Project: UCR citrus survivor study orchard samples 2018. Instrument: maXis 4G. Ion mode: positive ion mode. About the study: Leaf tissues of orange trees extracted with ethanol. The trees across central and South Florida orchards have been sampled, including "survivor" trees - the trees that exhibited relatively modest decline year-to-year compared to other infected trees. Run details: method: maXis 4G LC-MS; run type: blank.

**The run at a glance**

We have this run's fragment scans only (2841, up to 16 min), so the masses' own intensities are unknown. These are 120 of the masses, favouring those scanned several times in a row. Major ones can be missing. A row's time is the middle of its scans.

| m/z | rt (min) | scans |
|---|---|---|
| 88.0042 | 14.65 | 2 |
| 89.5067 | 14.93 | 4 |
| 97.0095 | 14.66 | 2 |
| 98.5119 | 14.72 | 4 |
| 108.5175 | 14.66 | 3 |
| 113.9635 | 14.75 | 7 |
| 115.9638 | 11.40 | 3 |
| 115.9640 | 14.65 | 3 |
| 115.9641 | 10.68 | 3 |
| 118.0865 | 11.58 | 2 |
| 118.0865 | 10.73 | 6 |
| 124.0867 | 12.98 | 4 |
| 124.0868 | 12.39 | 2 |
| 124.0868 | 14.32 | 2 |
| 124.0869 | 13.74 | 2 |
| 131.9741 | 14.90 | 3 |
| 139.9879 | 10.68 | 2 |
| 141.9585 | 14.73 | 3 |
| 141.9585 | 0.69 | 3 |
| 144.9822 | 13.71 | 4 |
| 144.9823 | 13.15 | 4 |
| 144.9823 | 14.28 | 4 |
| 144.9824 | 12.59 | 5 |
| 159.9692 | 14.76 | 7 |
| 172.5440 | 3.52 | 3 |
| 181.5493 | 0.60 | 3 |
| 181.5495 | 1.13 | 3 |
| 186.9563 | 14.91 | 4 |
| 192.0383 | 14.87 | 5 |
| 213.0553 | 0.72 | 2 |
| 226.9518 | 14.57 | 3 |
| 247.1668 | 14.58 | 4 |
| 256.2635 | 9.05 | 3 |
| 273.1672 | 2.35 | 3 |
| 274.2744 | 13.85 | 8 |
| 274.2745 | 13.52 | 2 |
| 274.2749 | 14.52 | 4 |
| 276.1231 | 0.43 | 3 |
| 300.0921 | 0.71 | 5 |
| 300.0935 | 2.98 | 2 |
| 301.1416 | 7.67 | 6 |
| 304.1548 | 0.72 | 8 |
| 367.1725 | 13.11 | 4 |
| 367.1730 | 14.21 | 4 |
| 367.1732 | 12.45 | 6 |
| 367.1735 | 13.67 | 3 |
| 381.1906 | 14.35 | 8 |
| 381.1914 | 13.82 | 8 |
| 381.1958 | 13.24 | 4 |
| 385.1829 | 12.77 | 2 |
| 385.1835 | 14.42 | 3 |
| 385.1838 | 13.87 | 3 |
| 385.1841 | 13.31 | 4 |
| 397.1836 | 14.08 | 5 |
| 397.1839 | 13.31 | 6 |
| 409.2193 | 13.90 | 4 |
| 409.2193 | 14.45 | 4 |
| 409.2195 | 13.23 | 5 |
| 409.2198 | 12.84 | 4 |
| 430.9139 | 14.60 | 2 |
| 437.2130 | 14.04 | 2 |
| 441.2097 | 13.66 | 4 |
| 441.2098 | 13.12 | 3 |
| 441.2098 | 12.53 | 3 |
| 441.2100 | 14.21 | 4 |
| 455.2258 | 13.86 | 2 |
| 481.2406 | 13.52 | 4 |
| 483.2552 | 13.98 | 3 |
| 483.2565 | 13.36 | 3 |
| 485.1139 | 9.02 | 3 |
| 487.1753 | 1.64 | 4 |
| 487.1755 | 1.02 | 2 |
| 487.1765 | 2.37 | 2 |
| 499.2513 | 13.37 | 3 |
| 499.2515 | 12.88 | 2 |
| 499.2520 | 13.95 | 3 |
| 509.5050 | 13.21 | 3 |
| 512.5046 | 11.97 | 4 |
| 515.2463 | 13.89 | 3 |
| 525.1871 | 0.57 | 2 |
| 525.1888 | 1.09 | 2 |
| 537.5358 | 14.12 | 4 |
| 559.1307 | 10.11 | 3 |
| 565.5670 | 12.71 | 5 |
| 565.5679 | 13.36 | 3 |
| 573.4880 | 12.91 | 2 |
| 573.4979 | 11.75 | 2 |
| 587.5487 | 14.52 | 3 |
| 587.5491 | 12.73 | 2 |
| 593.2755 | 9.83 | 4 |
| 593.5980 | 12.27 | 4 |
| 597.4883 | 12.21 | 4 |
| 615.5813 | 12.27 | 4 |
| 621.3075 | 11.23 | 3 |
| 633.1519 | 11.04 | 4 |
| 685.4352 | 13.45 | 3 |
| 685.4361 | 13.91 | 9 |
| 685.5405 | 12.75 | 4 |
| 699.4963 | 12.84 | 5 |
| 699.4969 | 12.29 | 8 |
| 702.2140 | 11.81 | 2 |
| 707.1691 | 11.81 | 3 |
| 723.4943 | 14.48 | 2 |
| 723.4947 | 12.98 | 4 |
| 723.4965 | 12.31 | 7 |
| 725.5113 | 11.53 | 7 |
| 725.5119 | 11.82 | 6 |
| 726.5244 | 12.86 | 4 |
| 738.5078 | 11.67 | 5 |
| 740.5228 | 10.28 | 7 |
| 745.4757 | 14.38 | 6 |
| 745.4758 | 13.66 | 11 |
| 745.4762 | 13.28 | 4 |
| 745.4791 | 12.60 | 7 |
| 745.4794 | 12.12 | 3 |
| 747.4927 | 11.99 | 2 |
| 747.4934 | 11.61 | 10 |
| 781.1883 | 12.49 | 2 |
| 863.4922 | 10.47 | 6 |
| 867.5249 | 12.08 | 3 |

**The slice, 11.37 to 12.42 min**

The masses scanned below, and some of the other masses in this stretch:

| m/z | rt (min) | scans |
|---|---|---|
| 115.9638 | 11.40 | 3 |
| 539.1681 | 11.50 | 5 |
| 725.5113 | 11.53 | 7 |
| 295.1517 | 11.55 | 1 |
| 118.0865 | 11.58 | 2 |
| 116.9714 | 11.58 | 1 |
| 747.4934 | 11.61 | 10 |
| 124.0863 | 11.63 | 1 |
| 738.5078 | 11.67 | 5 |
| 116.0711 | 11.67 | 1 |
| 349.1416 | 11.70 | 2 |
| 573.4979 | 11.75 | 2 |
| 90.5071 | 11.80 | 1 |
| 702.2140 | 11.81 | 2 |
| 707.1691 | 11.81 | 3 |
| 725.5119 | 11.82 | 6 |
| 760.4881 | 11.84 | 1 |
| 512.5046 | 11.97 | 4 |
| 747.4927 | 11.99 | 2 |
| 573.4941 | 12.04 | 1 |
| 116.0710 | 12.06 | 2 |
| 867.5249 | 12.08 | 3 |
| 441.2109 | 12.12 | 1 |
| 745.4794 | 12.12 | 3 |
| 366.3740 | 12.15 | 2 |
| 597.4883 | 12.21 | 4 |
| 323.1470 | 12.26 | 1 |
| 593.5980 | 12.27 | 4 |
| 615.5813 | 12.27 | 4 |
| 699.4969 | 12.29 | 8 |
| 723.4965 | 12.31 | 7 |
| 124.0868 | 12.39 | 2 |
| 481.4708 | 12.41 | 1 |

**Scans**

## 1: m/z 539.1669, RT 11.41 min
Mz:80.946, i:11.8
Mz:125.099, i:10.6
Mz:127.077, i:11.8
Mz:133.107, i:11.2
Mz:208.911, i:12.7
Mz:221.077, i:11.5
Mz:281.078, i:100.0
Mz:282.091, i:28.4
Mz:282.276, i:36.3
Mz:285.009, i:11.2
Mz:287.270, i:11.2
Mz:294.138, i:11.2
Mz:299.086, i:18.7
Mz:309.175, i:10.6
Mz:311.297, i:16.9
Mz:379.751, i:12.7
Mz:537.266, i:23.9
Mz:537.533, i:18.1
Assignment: Composition C30H28NaO8+; not identified further. This scan alone may not settle the call. Some main peaks are unassigned, so the spectrum may be mixed.

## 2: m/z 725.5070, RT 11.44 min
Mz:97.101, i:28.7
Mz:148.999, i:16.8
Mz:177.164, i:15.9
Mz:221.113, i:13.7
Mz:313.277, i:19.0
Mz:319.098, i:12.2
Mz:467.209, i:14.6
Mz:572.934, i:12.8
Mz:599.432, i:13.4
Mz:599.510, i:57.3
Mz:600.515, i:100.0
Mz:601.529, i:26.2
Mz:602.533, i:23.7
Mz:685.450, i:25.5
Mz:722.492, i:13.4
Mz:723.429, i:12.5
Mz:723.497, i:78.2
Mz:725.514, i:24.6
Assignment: Best ion formula, uncertain: C39H75NaO8P+. This scan alone may not settle the call.

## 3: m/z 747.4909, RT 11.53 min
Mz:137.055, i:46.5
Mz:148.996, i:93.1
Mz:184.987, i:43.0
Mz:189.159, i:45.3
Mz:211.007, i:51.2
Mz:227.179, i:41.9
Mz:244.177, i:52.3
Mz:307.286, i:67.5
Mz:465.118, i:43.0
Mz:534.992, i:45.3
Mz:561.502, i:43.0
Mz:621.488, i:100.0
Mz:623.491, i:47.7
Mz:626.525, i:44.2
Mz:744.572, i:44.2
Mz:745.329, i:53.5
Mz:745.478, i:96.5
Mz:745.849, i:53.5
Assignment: Best ion formula, uncertain: C41H73NaO8P+. This scan alone may not settle the call.

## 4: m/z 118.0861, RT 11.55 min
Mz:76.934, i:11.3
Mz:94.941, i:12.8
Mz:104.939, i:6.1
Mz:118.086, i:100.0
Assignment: Best ion formula, uncertain: C5H12NO2+. This spectrum alone may not be enough to confirm it.

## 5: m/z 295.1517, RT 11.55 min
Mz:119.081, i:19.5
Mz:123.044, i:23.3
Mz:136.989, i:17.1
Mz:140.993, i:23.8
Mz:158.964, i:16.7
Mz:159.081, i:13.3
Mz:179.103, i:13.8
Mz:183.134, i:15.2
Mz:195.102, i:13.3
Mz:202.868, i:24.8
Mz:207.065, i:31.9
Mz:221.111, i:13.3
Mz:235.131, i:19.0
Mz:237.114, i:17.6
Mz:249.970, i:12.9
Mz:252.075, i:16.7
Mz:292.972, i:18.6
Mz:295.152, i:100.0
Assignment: Precursor loses C2H4O2 to 235.131. By mass alone: 119.081 C4H11N2O2+. Formula: undetermined. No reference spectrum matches.

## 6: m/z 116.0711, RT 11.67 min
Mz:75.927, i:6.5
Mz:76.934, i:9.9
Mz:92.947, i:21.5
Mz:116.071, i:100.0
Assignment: Composition C5H10NO2+; not identified further. This scan alone may not settle the call.

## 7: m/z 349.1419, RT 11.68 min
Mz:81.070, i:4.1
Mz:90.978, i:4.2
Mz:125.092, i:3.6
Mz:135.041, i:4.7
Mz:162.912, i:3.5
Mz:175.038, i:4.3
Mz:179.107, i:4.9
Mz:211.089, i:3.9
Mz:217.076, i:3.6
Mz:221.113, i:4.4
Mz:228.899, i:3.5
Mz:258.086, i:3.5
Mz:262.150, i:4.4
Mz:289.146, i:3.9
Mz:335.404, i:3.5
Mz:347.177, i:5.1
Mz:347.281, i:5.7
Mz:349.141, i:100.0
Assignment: Composition C20H22NaO4+; not identified further. This ion alone may not settle the call.

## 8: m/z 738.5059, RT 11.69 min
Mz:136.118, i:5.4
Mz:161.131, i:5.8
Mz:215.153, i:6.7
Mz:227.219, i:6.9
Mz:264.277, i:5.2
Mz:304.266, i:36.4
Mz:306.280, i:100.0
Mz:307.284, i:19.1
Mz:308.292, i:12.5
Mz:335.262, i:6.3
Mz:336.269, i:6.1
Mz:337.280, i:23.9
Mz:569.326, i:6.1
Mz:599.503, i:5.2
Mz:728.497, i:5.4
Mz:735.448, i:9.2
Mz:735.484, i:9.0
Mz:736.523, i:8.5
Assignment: Ion C41H73NO8P+, likely [M+H]+ of C41H72NO8P; structure open. Likely class: Glycerophospholipids.
Chance of each structure for C41H72NO8P [M+H]+: CCC=CCC=CCC=CCCCCCCCC(=O)OCC(O)COP(=O)(O)OCCNC(=O)CCCCCCCC=CCC=CCCCCC (20%); CCCCCC=CCC=CCC=CCCCCC(=O)OCC(O)COP(=O)(O)OCCNC(=O)CCCCCCCC=CCC=CCCCCC (12%); LNAPE 36:5|LNAPE 18:2/N-18:3, CCC=CCC=CCC=CCCCCCCCC(=O)NCCOP(=O)(O)OCC(O)COC(=O)CCCCCCCC=CCC=CCCCCC (11%); CCCCCC=CCC=CCC=CCCCCC(=O)NCCOP(=O)(O)OCC(O)COC(=O)CCCCCCCC=CCC=CCCCCC (4%); not listed (53%)
Peak assignments: 306.280 C20H36NO+; 336.269 C24H34N+; 569.326 C30H50O8P+; 599.503 C39H67O4+

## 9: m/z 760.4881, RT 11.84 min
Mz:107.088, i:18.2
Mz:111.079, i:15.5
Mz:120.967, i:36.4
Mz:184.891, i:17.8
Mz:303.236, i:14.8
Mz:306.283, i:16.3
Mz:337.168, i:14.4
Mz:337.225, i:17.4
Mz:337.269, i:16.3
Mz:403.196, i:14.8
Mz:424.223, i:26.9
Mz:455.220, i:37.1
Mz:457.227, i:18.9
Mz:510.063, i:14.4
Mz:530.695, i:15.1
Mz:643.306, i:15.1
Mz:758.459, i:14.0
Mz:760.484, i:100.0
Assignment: Best ion formula, uncertain: C41H72NNaO8P+. This ion alone may not settle the call.

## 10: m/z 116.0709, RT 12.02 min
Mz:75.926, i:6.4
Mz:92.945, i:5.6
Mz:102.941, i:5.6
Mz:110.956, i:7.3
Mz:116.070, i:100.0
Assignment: Best ion formula, uncertain: C5H10NO2+.

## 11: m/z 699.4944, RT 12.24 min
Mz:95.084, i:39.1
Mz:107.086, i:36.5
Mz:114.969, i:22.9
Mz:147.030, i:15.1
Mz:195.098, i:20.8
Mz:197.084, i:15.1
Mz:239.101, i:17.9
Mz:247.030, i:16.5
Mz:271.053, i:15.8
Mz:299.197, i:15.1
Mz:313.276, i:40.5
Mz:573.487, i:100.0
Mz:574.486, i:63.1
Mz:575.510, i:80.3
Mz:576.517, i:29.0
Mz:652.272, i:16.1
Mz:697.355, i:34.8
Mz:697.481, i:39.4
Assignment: [M+H]+ of C39H71O8P; probably CCC=CCC=CCC=CCCCCCCCC(=O)OC(COC(=O)CCCCCCCCCCCCCCC)COP(=O)(O)OCC or a near isomer.

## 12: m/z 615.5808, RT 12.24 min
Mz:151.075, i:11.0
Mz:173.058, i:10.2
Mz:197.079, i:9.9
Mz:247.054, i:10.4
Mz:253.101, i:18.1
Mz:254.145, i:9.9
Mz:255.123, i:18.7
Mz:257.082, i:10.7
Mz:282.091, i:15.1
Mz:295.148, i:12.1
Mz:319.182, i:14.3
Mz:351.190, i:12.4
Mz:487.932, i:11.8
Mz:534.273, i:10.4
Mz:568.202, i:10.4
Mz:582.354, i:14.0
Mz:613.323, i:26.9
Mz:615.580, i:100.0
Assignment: Best ion formula, uncertain: C38H76N2NaO2+. This ion alone may not settle the call.

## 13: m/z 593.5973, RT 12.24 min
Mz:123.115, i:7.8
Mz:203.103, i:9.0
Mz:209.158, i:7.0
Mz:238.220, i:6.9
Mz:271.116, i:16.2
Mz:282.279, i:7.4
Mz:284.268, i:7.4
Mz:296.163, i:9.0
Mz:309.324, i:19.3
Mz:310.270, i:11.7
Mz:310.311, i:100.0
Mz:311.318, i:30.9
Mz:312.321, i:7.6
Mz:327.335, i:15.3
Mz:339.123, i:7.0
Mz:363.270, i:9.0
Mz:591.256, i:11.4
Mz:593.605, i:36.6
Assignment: [M+H]+ of C38H76N2O2; probably CCCCCCCCCCCCCCCCCC(=O)NCCNC(=O)CCCCCCCCCCCCCCCCC or a near isomer.
Peak assignments: 282.279 C18H36NO+; 310.311 C20H40NO+; 327.335 C20H43N2O+; 593.605 C38H77N2O2+ (precursor)

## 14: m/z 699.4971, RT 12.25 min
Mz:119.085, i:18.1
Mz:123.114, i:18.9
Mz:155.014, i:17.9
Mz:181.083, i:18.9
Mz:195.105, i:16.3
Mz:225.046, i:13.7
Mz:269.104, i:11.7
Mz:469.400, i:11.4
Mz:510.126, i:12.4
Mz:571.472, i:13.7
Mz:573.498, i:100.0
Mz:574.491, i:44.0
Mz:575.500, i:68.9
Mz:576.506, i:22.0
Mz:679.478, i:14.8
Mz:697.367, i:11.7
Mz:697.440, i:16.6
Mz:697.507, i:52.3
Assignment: Composition C39H72O8P+; not identified further. This scan alone may not settle the call.

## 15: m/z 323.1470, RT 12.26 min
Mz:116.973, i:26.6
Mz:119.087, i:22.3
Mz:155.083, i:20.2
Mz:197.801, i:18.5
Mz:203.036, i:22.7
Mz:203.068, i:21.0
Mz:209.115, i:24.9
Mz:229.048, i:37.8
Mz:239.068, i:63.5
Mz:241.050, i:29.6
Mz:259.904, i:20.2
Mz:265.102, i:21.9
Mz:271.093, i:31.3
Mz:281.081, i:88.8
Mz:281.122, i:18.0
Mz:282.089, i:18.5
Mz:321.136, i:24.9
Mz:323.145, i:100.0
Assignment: Formula: undetermined. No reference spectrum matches.

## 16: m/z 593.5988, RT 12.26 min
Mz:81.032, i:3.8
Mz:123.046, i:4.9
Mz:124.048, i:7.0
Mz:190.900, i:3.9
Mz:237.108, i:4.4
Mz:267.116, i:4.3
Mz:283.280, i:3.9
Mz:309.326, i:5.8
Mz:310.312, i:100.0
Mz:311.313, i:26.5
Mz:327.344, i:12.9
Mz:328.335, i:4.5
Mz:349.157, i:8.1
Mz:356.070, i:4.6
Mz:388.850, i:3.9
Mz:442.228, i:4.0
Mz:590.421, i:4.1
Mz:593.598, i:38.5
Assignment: Tentatively CCCCCCCCCCCCCCCCCC(=O)NCCNC(=O)CCCCCCCCCCCCCCCCC or a related isomer (C38H76N2O2, [M+H]+). Likely class: Fatty Acyls.
Peak assignments: 309.326 C20H41N2+; 310.312 C20H40NO+; 593.598 C38H77N2O2+ (precursor)

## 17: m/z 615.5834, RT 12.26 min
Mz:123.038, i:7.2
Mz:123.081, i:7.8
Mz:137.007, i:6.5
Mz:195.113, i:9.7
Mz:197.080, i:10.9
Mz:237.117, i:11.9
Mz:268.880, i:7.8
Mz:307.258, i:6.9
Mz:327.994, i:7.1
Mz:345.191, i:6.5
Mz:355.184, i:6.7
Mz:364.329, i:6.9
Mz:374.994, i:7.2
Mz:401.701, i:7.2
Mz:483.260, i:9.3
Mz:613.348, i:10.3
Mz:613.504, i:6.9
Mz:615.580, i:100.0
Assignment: Elutes with scan 13, and the two masses fit one molecule, C38H76N2O2, as [M+H]+ there and [M+Na]+ here. The ion is then C38H76N2NaO2+.

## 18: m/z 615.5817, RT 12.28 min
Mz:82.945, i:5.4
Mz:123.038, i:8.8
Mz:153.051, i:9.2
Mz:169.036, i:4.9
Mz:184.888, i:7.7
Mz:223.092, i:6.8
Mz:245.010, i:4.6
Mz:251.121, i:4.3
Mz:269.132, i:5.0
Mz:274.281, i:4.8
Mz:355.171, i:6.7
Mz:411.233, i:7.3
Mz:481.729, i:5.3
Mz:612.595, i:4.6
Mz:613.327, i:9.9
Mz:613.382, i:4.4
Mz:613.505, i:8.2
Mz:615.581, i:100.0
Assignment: Elutes with scan 13, and the two masses fit one molecule, C38H76N2O2, as [M+H]+ there and [M+Na]+ here. The ion is then C38H76N2NaO2+.

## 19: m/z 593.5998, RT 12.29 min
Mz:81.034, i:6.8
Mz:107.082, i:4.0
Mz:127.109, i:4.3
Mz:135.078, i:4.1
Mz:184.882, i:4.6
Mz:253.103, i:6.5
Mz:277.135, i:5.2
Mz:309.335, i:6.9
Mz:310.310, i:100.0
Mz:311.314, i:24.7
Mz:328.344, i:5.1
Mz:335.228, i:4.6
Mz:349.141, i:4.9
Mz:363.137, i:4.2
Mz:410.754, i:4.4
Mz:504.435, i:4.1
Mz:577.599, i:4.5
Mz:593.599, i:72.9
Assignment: Best ion formula, uncertain: C38H77N2O2+.
Chance of each structure for C38H76N2O2 [M+H]+: CCCCCCCCCCCCCCCCCC(=O)NCCNC(=O)CCCCCCCCCCCCCCCCC (38%); CC(C)CCCCCCCCCCCCCCC(=O)NCCNC(=O)CCCCCCCCCCCCCCC(C)C (6%); not listed (56%)
Peak assignments: 81.034 C5H5O+; 310.310 C20H40NO+; 593.599 C38H77N2O2+ (precursor)

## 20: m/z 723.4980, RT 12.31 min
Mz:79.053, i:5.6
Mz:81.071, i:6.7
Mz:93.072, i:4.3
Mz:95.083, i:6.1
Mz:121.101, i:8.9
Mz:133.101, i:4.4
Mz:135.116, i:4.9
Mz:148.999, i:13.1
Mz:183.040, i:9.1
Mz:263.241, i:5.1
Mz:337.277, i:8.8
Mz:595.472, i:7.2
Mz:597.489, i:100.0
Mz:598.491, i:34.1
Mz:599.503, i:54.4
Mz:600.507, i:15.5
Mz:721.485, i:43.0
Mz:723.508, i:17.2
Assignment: Ion C41H72O8P+, likely [M+H]+ of C41H71O8P; structure open. This scan alone may not settle the call.
Chance of each structure for C41H71O8P [M+H]+: CCC=CCC=CCC=CCCCCCCCCCC(=O)OC(COC(=O)CCCCCCCC=CCC=CCCC)COP(=O)(O)OCC (7%); CCC=CCC=CCC=CCCCCCCCC(=O)OC(COC(=O)CCCCCCCC=CCC=CCCCCC)COP(=O)(O)OCC (7%); CCC=CCC=CCC=CCC=CCCCCCCCCC(=O)OC(COC(=O)CCCCCCCC=CCCCC)COP(=O)(O)OCC (6%); CCC=CCC=CCC=CCC=CCCCCCCC(=O)OC(COC(=O)CCCCCCCC=CCCCCCC)COP(=O)(O)OCC (6%); CCC=CCC=CCC=CCCCCCC(=O)OC(COC(=O)CCCCCCCCCC=CCC=CCCCCC)COP(=O)(O)OCC (5%); not listed (69%)
Peak assignments: 79.053 C6H7+; 81.071 C6H9+; 121.101 C9H13+; 133.101 C10H13+; 135.116 C10H15+; 148.999 C4H6O4P+; 597.489 C39H65O4+; 599.503 C39H67O4+

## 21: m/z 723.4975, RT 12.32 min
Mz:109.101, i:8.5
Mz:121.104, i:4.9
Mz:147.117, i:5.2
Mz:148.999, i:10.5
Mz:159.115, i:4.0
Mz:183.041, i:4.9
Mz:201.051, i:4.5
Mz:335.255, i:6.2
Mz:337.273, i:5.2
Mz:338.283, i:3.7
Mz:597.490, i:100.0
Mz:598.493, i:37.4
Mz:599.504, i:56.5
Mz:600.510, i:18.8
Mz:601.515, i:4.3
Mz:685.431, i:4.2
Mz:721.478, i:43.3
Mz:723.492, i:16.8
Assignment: Ion C41H72O8P+, likely [M+H]+ of C41H71O8P; structure open. Likely class: Glycerophospholipids.
Peak assignments: 109.101 C8H13+; 147.117 C11H15+; 183.041 C5H12O5P+; 201.051 C5H14O6P+; 337.273 C21H37O3+; 597.490 C39H65O4+; 599.504 C39H67O4+; 723.492 C41H72O8P+ (precursor)

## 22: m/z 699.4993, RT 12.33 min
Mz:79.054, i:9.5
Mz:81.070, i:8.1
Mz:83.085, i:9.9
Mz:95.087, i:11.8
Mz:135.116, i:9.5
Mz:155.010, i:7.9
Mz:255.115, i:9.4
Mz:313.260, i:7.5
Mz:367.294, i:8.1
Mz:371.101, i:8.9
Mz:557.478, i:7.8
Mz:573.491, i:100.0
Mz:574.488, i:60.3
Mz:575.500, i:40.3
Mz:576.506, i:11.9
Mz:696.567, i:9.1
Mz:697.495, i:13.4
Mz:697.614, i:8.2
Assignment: Composition C39H72O8P+; not identified further. This scan alone may not settle the call.

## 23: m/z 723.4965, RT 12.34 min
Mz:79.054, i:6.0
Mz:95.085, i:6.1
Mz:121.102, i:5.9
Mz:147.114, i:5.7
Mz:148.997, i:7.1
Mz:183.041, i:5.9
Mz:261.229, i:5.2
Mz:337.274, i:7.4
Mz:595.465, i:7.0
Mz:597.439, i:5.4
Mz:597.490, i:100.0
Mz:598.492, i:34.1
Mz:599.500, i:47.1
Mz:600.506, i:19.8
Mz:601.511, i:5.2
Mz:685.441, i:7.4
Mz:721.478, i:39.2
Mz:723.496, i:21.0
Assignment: Ion C41H72O8P+, likely [M+H]+ of C41H71O8P; structure open. Likely class: Glycerophospholipids.
Peak assignments: 79.054 C6H7+; 95.085 C7H11+; 121.102 C9H13+; 183.041 C5H12O5P+; 337.274 C21H37O3+; 597.490 C39H65O4+; 599.500 C39H67O4+; 723.496 C41H72O8P+ (precursor)

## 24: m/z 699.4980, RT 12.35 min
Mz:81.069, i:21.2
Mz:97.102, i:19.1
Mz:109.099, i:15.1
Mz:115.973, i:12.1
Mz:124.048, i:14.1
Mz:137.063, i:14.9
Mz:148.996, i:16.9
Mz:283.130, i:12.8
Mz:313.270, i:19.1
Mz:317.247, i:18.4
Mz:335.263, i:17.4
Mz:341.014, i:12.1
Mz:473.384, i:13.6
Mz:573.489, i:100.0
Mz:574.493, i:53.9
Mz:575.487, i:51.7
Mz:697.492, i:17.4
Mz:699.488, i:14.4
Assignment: [M+H]+ of C39H71O8P; probably CCC=CCC=CCC=CCCCCCCCC(=O)OC(COC(=O)CCCCCCCCCCCCCCC)COP(=O)(O)OCC or a near isomer.

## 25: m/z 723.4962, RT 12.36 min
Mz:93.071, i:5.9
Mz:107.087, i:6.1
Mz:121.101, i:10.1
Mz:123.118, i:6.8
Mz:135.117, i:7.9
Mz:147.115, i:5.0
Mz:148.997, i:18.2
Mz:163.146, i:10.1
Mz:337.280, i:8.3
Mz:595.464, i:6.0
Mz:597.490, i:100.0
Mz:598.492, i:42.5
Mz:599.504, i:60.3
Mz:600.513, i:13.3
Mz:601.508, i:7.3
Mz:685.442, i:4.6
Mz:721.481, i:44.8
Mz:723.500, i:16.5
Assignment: Ion C41H72O8P+, likely [M+H]+ of C41H71O8P; structure open. Likely class: Glycerophospholipids.
Peak assignments: 93.071 C7H9+; 121.101 C9H13+; 123.118 C9H15+; 135.117 C10H15+; 597.490 C39H65O4+; 599.504 C39H67O4+; 600.513 C39H68O4+•; 723.500 C41H72O8P+ (precursor)

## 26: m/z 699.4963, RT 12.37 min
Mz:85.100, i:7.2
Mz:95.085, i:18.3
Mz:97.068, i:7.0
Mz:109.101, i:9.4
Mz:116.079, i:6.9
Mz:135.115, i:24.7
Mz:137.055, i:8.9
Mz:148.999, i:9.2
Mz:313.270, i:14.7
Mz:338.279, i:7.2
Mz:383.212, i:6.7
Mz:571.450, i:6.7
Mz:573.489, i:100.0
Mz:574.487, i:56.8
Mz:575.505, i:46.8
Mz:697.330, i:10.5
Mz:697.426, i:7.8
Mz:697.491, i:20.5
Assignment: Ion C39H72O8P+, likely [M+H]+ of C39H71O8P; structure open. Likely class: Glycerophospholipids.
Chance of each structure for C39H71O8P [M+H]+: CCC=CCC=CCC=CCCCCCCCC(=O)OC(COC(=O)CCCCCCCCCCCCCCC)COP(=O)(O)OCC (21%); CCCCC=CCC=CCCCCCCCC(=O)OC(COC(=O)CCCCCCCC=CCCCCCCC)COP(=O)(O)OCC (9%); CCCC=CCCCCCCCC(=O)OCC(COP(=O)(O)OCC)OC(=O)CCCCCCCCCC=CCC=CCCCCCC (4%); CCC=CCC=CCC=CCCCCCCCCCC(=O)OC(COC(=O)CCCCCCCCCCCCC)COP(=O)(O)OCC (4%); CCCCC=CCCCCCCCC(=O)OCC(COP(=O)(O)OCC)OC(=O)CCCCCCCCCC=CCC=CCCCCC (4%); not listed (58%)
Peak assignments: 85.100 C6H13+; 95.085 C7H11+; 109.101 C8H13+; 148.999 C4H6O4P+; 571.450 C33H64O5P+; 573.489 C37H65O4+; 575.505 C37H67O4+

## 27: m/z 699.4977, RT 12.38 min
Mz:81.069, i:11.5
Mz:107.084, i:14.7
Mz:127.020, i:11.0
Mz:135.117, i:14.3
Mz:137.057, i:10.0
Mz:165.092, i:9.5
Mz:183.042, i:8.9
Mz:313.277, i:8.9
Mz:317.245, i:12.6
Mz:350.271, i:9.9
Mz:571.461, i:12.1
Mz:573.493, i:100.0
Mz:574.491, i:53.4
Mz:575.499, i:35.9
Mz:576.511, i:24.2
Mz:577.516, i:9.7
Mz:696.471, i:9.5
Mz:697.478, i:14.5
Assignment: Composition C39H72O8P+; not identified further. This scan alone may not settle the call.

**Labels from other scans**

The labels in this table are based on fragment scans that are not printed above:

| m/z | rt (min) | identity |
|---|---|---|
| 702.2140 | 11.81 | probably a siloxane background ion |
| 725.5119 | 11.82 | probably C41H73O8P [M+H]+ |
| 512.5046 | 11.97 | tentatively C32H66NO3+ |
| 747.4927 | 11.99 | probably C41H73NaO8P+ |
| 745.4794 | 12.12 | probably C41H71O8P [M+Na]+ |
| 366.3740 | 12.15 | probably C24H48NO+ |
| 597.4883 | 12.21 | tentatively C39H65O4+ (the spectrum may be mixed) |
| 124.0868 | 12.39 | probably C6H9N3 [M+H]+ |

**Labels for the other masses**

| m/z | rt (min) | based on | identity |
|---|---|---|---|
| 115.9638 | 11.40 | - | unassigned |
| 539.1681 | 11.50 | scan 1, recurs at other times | probably C30H28NaO8+ (the spectrum may be mixed) (perhaps background, or a peak's tail) |
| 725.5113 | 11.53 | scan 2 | tentatively C39H75NaO8P+ |
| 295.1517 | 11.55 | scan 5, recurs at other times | unassigned (perhaps background, or a peak's tail) |
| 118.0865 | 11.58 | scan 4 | tentatively C5H12NO2+ |
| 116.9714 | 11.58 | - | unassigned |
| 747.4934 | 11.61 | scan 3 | tentatively C41H73NaO8P+ |
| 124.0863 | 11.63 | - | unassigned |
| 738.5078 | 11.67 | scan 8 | probably C41H72NO8P [M+H]+ |
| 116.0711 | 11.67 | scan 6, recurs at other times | probably C5H10NO2+ (perhaps background, or a peak's tail) |
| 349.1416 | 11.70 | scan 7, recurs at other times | probably C20H22NaO4+ (perhaps background, or a peak's tail) |
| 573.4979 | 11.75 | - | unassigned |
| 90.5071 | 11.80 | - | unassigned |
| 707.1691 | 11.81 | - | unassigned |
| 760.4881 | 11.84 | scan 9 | tentatively C41H72NNaO8P+ |
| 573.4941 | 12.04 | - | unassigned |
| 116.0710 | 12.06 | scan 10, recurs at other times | tentatively C5H10NO2+ (perhaps background, or a peak's tail) |
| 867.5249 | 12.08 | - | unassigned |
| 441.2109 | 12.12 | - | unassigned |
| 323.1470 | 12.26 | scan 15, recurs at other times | unassigned (perhaps background, or a peak's tail) |
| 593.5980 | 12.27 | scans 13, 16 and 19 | likely CCCCCCCCCCCCCCCCCC(=O)NCCNC(=O)CCCCCCCCCCCCCCCCC or an isomer, C38H76N2O2 [M+H]+, usually a lab contaminant |
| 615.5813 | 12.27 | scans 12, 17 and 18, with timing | probably [M+Na]+ of the molecule that gives 593.5980 (C38H76N2O2), usually a lab contaminant |
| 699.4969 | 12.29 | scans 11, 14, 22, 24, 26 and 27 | likely CCC=CCC=CCC=CCCCCCCCC(=O)OC(COC(=O)CCCCCCCCCCCCCCC)COP(=O)(O)OCC or an isomer, C39H71O8P [M+H]+ |
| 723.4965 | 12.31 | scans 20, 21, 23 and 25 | probably C41H71O8P [M+H]+ |
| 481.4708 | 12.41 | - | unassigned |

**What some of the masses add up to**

- At 12.27 min, 2 masses probably come from one molecule, likely CCCCCCCCCCCCCCCCCC(=O)NCCNC(=O)CCCCCCCCCCCCCCCCC or an isomer (C38H76N2O2), usually a lab contaminant: 593.5980 [M+H]+ and 615.5813 [M+Na]+.